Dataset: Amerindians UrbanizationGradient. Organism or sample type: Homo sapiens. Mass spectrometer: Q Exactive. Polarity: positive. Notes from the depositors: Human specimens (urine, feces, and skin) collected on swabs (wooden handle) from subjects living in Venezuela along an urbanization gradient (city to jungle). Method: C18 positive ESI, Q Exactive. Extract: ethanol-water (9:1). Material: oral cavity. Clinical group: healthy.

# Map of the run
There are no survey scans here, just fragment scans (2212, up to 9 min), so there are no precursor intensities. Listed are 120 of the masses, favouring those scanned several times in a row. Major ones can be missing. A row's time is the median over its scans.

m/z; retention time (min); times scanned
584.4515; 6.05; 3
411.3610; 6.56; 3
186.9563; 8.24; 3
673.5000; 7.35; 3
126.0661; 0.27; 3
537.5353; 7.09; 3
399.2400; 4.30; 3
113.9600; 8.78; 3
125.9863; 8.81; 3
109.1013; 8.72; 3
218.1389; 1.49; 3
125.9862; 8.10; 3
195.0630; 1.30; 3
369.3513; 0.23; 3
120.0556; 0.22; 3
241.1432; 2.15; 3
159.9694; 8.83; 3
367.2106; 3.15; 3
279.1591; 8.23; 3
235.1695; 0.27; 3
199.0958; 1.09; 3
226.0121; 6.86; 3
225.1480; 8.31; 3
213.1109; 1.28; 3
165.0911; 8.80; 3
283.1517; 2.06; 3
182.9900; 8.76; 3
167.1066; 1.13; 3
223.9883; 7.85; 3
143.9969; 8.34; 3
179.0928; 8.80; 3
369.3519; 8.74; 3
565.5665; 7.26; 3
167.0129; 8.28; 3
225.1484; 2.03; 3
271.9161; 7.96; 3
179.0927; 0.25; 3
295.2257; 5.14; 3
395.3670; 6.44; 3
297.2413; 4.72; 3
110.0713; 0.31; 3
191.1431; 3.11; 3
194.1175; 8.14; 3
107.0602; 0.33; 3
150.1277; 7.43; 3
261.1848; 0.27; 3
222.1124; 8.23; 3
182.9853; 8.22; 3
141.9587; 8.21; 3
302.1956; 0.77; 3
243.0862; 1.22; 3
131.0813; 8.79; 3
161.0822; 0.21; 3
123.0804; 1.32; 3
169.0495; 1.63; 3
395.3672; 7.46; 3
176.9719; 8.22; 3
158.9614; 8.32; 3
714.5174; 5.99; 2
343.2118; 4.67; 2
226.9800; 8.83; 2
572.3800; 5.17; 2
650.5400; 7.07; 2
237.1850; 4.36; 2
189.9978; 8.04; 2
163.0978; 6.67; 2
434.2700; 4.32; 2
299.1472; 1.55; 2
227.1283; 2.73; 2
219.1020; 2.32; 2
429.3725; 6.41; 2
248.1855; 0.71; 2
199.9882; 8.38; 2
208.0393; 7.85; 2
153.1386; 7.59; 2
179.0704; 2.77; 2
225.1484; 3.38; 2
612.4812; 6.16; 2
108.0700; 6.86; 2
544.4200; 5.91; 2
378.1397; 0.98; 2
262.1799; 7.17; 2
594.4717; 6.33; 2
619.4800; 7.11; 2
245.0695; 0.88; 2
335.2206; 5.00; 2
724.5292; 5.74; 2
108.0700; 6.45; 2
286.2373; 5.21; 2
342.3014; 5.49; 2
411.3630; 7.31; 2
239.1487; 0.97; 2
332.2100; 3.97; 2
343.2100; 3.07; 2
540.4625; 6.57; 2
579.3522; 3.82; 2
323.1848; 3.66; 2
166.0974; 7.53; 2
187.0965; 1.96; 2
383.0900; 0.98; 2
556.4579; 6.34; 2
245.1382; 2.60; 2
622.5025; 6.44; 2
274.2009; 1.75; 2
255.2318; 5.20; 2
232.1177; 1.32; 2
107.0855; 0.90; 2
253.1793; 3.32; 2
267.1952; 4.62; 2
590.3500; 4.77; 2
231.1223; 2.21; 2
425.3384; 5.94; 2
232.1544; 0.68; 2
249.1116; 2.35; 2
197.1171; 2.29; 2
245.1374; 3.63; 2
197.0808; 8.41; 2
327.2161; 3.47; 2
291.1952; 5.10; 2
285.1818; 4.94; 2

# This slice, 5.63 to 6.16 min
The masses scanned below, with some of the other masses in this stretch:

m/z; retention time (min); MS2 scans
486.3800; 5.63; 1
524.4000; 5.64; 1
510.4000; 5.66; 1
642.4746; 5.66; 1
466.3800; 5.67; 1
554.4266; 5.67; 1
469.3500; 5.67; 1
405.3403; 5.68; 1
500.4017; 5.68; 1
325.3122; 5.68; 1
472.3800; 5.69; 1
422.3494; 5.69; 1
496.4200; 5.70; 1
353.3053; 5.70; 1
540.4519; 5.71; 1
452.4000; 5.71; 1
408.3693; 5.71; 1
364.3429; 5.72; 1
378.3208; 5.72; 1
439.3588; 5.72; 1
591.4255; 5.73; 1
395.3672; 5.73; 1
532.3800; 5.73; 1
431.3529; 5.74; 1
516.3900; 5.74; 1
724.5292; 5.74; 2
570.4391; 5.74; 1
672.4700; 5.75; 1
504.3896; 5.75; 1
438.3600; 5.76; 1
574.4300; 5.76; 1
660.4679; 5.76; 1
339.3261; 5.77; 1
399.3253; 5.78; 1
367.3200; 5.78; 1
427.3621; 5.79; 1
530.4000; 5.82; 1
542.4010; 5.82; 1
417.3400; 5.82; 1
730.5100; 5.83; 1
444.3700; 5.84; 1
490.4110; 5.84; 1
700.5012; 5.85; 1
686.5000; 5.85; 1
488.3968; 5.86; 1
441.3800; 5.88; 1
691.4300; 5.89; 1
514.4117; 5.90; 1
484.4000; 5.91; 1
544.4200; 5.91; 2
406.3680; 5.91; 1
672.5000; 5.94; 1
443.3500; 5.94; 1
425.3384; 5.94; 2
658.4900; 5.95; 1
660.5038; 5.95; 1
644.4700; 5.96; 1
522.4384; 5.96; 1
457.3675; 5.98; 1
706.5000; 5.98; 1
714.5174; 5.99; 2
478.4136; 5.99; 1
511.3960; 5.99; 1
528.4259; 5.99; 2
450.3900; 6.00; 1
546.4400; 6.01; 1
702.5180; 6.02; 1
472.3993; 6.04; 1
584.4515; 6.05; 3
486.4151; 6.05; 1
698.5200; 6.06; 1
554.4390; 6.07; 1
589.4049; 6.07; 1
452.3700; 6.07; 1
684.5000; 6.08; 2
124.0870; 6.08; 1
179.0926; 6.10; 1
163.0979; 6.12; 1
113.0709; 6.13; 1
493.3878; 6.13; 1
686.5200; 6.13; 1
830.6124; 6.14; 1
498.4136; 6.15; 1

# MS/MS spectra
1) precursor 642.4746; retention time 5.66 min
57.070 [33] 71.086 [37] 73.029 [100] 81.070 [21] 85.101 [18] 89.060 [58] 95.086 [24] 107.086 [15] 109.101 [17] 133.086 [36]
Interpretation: By mass alone: 109.101 C8H13+, 107.086 C8H11+, 95.086 C7H11+, 89.060 C4H9O2+, 85.101 C6H13+, 81.070 C6H9+, 73.029 C3H5O2+, 71.086 C5H11+, 57.070 C4H9+. Often a marker: 89.060 (polyethylene glycol unit); isomers are possible.

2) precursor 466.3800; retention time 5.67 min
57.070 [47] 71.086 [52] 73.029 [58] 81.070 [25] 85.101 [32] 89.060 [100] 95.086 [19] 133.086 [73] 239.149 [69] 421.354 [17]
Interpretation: By mass alone: 95.086 C7H11+, 89.060 C4H9O2+, 85.101 C6H13+, 81.070 C6H9+, 73.029 C3H5O2+, 71.086 C5H11+, 57.070 C4H9+. Often a marker: 89.060 (polyethylene glycol unit); isomers are possible.

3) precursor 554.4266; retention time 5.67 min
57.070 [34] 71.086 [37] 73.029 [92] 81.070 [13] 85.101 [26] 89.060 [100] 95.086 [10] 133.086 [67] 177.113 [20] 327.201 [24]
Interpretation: Likely formula C28H56O9 ([M+NH4]+, ion C28H60NO9+). This scan alone may not settle the call. (p = 0.90).
Peaks:
  m/z 57.070 C4H9+
  m/z 71.086 C5H11+
  m/z 73.029 C3H5O2+
  m/z 81.070 C6H9+
  m/z 85.101 C6H13+
  m/z 89.060 C4H9O2+
  m/z 95.086 C7H11+
  m/z 177.113 C8H17O4+
  m/z 327.201 C14H31O8+
Candidates for C28H56O9 [M+NH4]+, with the chance of each:
  CCCCCCCCCCCCCC(=O)OCCOCCOCCOCCOCCOCCOCCO, p=0.23
  other, p=0.77

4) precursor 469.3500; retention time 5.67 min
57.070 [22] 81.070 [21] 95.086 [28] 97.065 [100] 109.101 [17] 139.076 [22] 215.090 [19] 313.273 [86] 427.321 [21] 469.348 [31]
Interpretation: Ion formula probably C27H49O6+. This scan alone may not settle the call. (p = 0.69).
Peaks:
  m/z 57.070 C4H9+
  m/z 81.070 C6H9+
  m/z 95.086 C7H11+
  m/z 97.065 C6H9O+
  m/z 109.101 C8H13+
  m/z 139.076 C8H11O2+
  m/z 313.273 C19H37O3+
  m/z 469.348 precursor

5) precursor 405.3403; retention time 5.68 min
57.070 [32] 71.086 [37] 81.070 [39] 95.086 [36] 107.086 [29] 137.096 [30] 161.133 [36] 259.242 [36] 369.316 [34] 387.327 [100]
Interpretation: By mass alone: 161.133 C12H17+, 137.096 C9H13O+, 107.086 C8H11+, 95.086 C7H11+, 81.070 C6H9+, 71.086 C5H11+, 57.070 C4H9+.

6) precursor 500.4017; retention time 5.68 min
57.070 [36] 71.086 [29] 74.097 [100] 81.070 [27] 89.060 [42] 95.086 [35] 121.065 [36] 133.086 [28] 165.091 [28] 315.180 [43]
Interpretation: By mass alone: 121.065 C8H9O+, 95.086 C7H11+, 89.060 C4H9O2+, 81.070 C6H9+, 74.097 C4H12N+, 71.086 C5H11+, 57.070 C4H9+. Often a marker: 89.060 (polyethylene glycol unit); isomers are possible.

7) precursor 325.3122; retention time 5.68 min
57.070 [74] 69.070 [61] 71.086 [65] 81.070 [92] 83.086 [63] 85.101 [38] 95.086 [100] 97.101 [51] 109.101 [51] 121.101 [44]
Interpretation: Composition C21H41O2+; not identified further. (p = 0.95).
Peaks:
  m/z 57.070 C4H9+
  m/z 69.070 C5H9+
  m/z 71.086 C5H11+
  m/z 81.070 C6H9+
  m/z 83.086 C6H11+
  m/z 85.101 C6H13+
  m/z 95.086 C7H11+
  m/z 97.101 C7H13+
  m/z 109.101 C8H13+

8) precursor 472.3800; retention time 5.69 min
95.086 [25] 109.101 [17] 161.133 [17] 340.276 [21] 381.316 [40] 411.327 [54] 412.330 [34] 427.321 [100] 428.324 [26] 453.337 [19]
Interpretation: Ion formula probably C30H50NO3+. (p = 0.56).
Peaks:
  m/z 95.086 C7H11+
  m/z 109.101 C8H13+
  m/z 161.133 C12H17+
  m/z 340.276 C24H36O+•
  m/z 381.316 C27H41O+
  m/z 411.327 C28H43O2+
  m/z 427.321 C28H43O3+

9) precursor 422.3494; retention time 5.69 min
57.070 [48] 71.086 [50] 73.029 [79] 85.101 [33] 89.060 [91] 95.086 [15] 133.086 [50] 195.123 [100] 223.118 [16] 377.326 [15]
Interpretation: Likely formula C22H44O6 ([M+NH4]+, ion C22H48NO6+). This scan alone may not settle the call. (p = 0.80).
Peaks:
  m/z 57.070 C4H9+
  m/z 71.086 C5H11+
  m/z 73.029 C3H5O2+
  m/z 85.101 C6H13+
  m/z 95.086 C7H11+
  m/z 195.123 C8H19O5+
  m/z 223.118 C9H19O6+
  m/z 377.326 C21H45O5+
Candidates for C22H44O6 [M+NH4]+, with the chance of each:
  CCCCCCCCCCCCCOCCOCCOCCOCCOC=O (in silico), p=0.16
  other, p=0.84

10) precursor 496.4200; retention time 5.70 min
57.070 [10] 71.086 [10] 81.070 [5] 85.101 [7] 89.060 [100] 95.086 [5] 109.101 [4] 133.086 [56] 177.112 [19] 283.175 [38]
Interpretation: Likely formula C26H54O7 ([M+NH4]+, ion C26H58NO7+). (p = 0.88).
Peaks:
  m/z 57.070 C4H9+
  m/z 71.086 C5H11+
  m/z 81.070 C6H9+
  m/z 85.101 C6H13+
  m/z 95.086 C7H11+
  m/z 109.101 C8H13+
  m/z 283.175 C12H27O7+

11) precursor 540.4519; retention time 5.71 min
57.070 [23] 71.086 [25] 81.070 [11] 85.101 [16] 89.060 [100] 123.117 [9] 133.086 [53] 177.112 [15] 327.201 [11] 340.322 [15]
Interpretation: By mass alone: 123.117 C9H15+, 89.060 C4H9O2+, 85.101 C6H13+, 81.070 C6H9+, 71.086 C5H11+, 57.070 C4H9+. Often a marker: 89.060 (polyethylene glycol unit); isomers are possible.

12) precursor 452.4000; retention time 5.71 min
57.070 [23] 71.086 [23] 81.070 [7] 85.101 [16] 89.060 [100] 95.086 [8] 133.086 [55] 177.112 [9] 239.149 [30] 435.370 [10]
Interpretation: By mass alone: 95.086 C7H11+, 89.060 C4H9O2+, 85.101 C6H13+, 81.070 C6H9+, 71.086 C5H11+, 57.070 C4H9+. Often a marker: 89.060 (polyethylene glycol unit); isomers are possible.

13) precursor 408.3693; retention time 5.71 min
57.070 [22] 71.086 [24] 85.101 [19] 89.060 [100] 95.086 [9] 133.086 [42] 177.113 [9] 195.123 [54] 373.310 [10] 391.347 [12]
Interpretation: Tentatively 2-[2-[2-(2-tetradecoxyethoxy)ethoxy]ethoxy]ethanol, CCCCCCCCCCCCCCOCCOCCOCCOCCO or a related isomer (C22H46O5, [M+NH4]+). (p = 0.67).
Peaks:
  m/z 57.070 C4H9+
  m/z 71.086 C5H11+
  m/z 85.101 C6H13+
  m/z 95.086 C7H11+
  m/z 195.123 C8H19O5+

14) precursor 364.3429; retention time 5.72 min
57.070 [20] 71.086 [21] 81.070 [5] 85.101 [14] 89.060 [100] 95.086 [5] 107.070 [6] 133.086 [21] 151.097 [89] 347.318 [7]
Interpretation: Tentatively 2-[2-(2-tetradecoxyethoxy)ethoxy]ethanol, CCCCCCCCCCCCCCOCCOCCOCCO or a related isomer (C20H42O4, [M+NH4]+). (p = 0.59).
Peaks:
  m/z 57.070 C4H9+
  m/z 71.086 C5H11+
  m/z 81.070 C6H9+
  m/z 85.101 C6H13+
  m/z 95.086 C7H11+
  m/z 107.070 C4H11O3+
  m/z 151.097 C6H15O4+

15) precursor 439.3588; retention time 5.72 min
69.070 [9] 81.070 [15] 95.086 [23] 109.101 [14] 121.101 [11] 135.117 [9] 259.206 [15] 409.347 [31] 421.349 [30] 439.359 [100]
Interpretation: Ion formula probably C30H47O2+. This scan alone may not settle the call. (p = 0.80).
Peaks:
  m/z 69.070 C5H9+
  m/z 81.070 C6H9+
  m/z 95.086 C7H11+
  m/z 109.101 C8H13+
  m/z 135.117 C10H15+
  m/z 259.206 C18H27O+
  m/z 409.347 C29H45O+
  m/z 439.359 precursor

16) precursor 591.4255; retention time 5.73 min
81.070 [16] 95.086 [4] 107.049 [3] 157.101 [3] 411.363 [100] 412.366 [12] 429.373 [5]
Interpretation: Tentatively CCC(CCC(C)C1CCC2C3C(=O)C=C4CC(OC5OC(CO)C(O)C(O)C5O)CCC4(C)C3CCC12C)C(C)C or a related isomer (C35H58O7, [M+H]+). (p = 0.67).
Peaks:
  m/z 81.070 C6H9+
  m/z 95.086 C7H11+
  m/z 411.363 C29H47O+
  m/z 429.373 C29H49O2+

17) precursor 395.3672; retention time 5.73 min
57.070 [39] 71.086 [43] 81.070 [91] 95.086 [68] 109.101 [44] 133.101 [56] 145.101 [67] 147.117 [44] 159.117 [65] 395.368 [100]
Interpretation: Likely formula C29H50O2 ([M+H-2H2O]+, ion C29H47+). (p = 0.86). Likely class: Steroids and steroid derivatives.
Peaks:
  m/z 57.070 C4H9+
  m/z 71.086 C5H11+
  m/z 81.070 C6H9+
  m/z 95.086 C7H11+
  m/z 109.101 C8H13+
  m/z 145.101 C11H13+
  m/z 147.117 C11H15+
  m/z 159.117 C12H15+
  m/z 395.368 precursor

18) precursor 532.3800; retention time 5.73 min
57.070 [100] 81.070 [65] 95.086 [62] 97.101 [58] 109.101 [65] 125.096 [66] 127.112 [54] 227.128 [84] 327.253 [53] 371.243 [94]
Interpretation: By mass alone: 127.112 C8H15O+, 109.101 C8H13+, 97.101 C7H13+, 95.086 C7H11+, 81.070 C6H9+, 57.070 C4H9+.

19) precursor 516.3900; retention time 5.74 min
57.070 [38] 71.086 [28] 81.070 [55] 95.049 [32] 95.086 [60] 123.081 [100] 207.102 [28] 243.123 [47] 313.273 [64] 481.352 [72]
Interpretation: Ion formula probably C28H54NO7+.
Peaks:
  m/z 57.070 C4H9+
  m/z 71.086 C5H11+
  m/z 81.070 C6H9+
  m/z 95.049 C6H7O+
  m/z 95.086 C7H11+
  m/z 207.102 C12H15O3+
  m/z 243.123 C12H19O5+
  m/z 313.273 C19H37O3+
  m/z 481.352 C28H49O6+

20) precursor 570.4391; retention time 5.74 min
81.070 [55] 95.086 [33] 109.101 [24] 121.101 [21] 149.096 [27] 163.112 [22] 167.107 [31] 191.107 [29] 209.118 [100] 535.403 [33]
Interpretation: Losses from the precursor: H2O + NH3 to 535.403. By mass alone: 163.112 C11H15O+, 149.096 C10H13O+, 109.101 C8H13+, 95.086 C7H11+, 81.070 C6H9+.

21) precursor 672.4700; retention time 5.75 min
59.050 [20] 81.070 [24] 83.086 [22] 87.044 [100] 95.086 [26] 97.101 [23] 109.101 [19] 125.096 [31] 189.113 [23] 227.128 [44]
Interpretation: Ion formula probably C36H66NO10+.
Peaks:
  m/z 59.050 C3H7O+
  m/z 81.070 C6H9+
  m/z 83.086 C6H11+
  m/z 87.044 C4H7O2+
  m/z 95.086 C7H11+
  m/z 97.101 C7H13+
  m/z 109.101 C8H13+
  m/z 189.113 C9H17O4+
  m/z 227.128 C12H19O4+

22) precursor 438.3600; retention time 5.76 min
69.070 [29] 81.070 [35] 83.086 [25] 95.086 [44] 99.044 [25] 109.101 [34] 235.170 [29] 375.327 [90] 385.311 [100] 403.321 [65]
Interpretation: Likely formula C26H44O4 ([M+NH4]+, ion C26H48NO4+). This scan alone may not settle the call. (p = 0.83).
Peaks:
  m/z 69.070 C5H9+
  m/z 81.070 C6H9+
  m/z 83.086 C6H11+
  m/z 95.086 C7H11+
  m/z 99.044 C5H7O2+
  m/z 109.101 C8H13+
  m/z 235.170 C15H23O2+
  m/z 375.327 C25H43O2+
  m/z 385.311 C26H41O2+
  m/z 403.321 C26H43O3+

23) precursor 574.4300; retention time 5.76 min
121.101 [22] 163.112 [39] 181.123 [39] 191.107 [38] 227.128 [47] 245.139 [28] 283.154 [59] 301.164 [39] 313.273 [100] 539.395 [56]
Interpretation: Ion formula probably C31H60NO8+.
Peaks:
  m/z 163.112 C11H15O+
  m/z 181.123 C11H17O2+
  m/z 191.107 C12H15O2+
  m/z 227.128 C12H19O4+
  m/z 245.139 C12H21O5+
  m/z 283.154 C15H23O5+
  m/z 301.164 C15H25O6+
  m/z 313.273 C19H37O3+
  m/z 539.395 C31H55O7+

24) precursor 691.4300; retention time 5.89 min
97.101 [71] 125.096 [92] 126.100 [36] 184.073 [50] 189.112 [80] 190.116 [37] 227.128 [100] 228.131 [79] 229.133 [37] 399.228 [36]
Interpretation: By mass alone: 97.101 C7H13+.

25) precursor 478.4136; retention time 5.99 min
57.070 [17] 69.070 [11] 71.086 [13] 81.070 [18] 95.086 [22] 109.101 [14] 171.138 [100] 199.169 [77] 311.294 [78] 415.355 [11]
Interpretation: By mass alone: 171.138 C10H19O2+, 109.101 C8H13+, 95.086 C7H11+, 81.070 C6H9+, 71.086 C5H11+, 69.070 C5H9+, 57.070 C4H9+.

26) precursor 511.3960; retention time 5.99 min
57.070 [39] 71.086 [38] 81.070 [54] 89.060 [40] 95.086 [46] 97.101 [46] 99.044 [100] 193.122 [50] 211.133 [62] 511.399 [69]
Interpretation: By mass alone: 99.044 C5H7O2+, 97.101 C7H13+, 95.086 C7H11+, 89.060 C4H9O2+, 81.070 C6H9+, 71.086 C5H11+, 57.070 C4H9+. Often a marker: 89.060 (polyethylene glycol unit); isomers are possible.

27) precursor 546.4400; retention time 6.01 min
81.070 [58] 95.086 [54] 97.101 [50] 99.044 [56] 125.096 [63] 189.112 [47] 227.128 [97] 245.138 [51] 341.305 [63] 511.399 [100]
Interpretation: Likely formula C30H56O7 ([M+NH4]+, ion C30H60NO7+). (p = 0.95).
Peaks:
  m/z 81.070 C6H9+
  m/z 95.086 C7H11+
  m/z 97.101 C7H13+
  m/z 99.044 C5H7O2+
  m/z 189.112 C9H17O4+
  m/z 227.128 C12H19O4+
  m/z 245.138 C12H21O5+
  m/z 341.305 C21H41O3+
  m/z 511.399 C30H55O6+

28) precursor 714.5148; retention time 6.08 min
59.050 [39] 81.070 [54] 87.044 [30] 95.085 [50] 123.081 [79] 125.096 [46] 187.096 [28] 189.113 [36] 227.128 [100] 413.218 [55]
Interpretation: Ion formula probably C39H72NO10+.
Peaks:
  m/z 59.050 C3H7O+
  m/z 81.070 C6H9+
  m/z 87.044 C4H7O2+
  m/z 95.085 C7H11+
  m/z 187.096 C9H15O4+
  m/z 189.113 C9H17O4+
  m/z 227.128 C12H19O4+
  m/z 413.218 C21H33O8+

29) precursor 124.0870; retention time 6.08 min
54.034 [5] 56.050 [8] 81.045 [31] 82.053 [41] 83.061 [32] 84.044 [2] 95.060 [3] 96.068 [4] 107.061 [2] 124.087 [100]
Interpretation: Composition C6H10N3+; not identified further. (p = 1.00).
Peaks:
  m/z 54.034 C3H4N+
  m/z 56.050 C3H6N+
  m/z 81.045 C4H5N2+
  m/z 83.061 C4H7N2+
  m/z 95.060 C5H7N2+
  m/z 107.061 C6H7N2+
  m/z 124.087 precursor

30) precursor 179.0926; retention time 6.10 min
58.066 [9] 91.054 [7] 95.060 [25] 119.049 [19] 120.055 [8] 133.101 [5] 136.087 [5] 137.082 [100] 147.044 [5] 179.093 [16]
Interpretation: Composition C8H11N4O+; not identified further. (p = 0.99).
Peaks:
  m/z 58.066 C3H8N+
  m/z 95.060 C5H7N2+
  m/z 136.087 C7H10N3+
  m/z 137.082 C6H9N4+
  m/z 179.093 precursor

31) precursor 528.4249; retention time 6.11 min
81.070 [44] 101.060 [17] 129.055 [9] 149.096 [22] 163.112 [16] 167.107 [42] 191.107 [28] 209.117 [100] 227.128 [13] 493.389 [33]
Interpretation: Likely formula C30H54O6 ([M+NH4]+, ion C30H58NO6+). (p = 0.96).
Peaks:
  m/z 81.070 C6H9+
  m/z 101.060 C5H9O2+
  m/z 129.055 C6H9O3+
  m/z 149.096 C10H13O+
  m/z 163.112 C11H15O+
  m/z 167.107 C10H15O2+
  m/z 191.107 C12H15O2+
  m/z 209.117 C12H17O3+
  m/z 227.128 C12H19O4+
  m/z 493.389 C30H53O5+

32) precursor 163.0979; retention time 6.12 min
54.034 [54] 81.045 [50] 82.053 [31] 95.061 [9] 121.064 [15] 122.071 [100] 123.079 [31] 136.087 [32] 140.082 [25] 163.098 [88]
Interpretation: Composition C8H11N4+; not identified further. (p = 1.00).
Peaks:
  m/z 54.034 C3H4N+
  m/z 81.045 C4H5N2+
  m/z 95.061 C5H7N2+
  m/z 121.064 C6H7N3+•
  m/z 122.071 C6H8N3+
  m/z 136.087 C7H10N3+
  m/z 163.098 precursor

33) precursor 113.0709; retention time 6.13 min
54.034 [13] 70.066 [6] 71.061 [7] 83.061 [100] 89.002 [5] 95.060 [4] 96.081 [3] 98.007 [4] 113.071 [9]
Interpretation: Composition C5H9N2O+; not identified further. (p = 1.00).
Peaks:
  m/z 54.034 C3H4N+
  m/z 70.066 C4H8N+
  m/z 71.061 C3H7N2+
  m/z 83.061 C4H7N2+
  m/z 113.071 precursor
Candidates for C5H8N2O [M+H]+, with the chance of each:
  2H-pyrimidin-1-ylmethanol, OCN1C=CC=NC1, p=0.24
  N#CCCN1COC1 (in silico), p=0.03
  other, p=0.73

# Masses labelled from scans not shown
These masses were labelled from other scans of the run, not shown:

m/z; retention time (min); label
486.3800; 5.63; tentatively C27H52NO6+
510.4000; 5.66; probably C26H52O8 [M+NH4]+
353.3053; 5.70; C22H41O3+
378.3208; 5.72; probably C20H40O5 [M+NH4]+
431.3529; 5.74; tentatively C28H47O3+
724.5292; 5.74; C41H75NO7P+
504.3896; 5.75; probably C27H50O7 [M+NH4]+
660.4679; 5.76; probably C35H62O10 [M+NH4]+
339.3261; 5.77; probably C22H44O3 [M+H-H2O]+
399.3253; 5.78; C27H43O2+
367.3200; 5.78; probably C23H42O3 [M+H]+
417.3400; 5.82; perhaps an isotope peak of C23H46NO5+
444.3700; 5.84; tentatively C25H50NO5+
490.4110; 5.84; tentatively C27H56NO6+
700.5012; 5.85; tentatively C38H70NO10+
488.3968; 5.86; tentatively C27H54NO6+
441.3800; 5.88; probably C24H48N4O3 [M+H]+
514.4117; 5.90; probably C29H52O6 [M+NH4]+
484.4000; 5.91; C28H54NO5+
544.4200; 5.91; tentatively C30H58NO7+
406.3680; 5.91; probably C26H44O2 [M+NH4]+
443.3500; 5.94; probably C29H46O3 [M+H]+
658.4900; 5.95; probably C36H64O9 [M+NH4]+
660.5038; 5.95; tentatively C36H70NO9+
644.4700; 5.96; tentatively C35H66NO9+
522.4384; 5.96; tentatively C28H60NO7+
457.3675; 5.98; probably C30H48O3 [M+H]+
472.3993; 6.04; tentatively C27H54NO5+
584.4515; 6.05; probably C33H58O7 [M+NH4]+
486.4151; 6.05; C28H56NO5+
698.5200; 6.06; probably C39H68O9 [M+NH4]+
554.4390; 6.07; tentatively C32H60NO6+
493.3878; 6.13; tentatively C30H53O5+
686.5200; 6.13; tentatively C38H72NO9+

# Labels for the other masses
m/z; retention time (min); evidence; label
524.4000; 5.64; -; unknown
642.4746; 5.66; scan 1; unknown
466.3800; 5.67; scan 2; unknown
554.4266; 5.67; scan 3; probably C28H56O9 [M+NH4]+
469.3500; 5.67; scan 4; tentatively C27H49O6+
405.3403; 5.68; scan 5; unknown
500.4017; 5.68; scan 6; unknown
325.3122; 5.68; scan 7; C21H41O2+
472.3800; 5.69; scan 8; tentatively C30H50NO3+
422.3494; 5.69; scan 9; probably C22H44O6 [M+NH4]+
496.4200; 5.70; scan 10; probably C26H54O7 [M+NH4]+
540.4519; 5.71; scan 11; unknown
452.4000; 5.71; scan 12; unknown
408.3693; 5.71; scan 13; tentatively 2-[2-[2-(2-tetradecoxyethoxy)ethoxy]ethoxy]ethanol or an isomer, C22H46O5 [M+NH4]+, usually a lab contaminant
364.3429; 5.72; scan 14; tentatively 2-[2-(2-tetradecoxyethoxy)ethoxy]ethanol or an isomer, C20H42O4 [M+NH4]+, usually a lab contaminant
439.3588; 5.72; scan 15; tentatively C30H47O2+
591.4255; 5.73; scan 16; tentatively CCC(CCC(C)C1CCC2C3C(=O)C=C4CC(OC5OC(CO)C(O)C(O)C5O)CCC4(C)C3CCC12C)C(C)C or an isomer, C35H58O7 [M+H]+
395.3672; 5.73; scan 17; probably C29H50O2 [M+H-2H2O]+
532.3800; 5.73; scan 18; unknown
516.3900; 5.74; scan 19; tentatively C28H54NO7+
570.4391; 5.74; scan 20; unknown
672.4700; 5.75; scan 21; tentatively C36H66NO10+
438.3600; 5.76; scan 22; probably C26H44O4 [M+NH4]+
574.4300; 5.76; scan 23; tentatively C31H60NO8+
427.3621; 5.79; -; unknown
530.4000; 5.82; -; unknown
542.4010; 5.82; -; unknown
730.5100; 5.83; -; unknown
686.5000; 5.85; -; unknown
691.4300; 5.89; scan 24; unknown
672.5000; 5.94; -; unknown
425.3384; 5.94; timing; probably [M+H-H2O]+ of the molecule that gives 443.3500 (C29H46O3)
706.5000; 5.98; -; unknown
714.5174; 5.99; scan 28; tentatively C39H72NO10+
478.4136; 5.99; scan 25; unknown
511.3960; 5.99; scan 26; unknown
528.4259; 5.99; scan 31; probably C30H54O6 [M+NH4]+
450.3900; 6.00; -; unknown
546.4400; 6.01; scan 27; probably C30H56O7 [M+NH4]+
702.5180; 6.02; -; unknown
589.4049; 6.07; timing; probably [M+Na]+ of the molecule that gives 584.4515 (C33H58O7)
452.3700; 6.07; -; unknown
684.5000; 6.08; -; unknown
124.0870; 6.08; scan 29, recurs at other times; C6H10N3+ (perhaps background, or a peak's tail)
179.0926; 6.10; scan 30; C8H11N4O+
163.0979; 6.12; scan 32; C8H11N4+
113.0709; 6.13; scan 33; C5H9N2O+
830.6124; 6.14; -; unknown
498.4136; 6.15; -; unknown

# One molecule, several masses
- At 5.94 min, 2 masses probably come from one molecule, C29H46O3: 443.3500 [M+H]+ and 425.3384 [M+H-H2O]+.
- At 6.05 min, 2 masses probably come from one molecule, C33H58O7: 584.4515 [M+NH4]+ and 589.4049 [M+Na]+.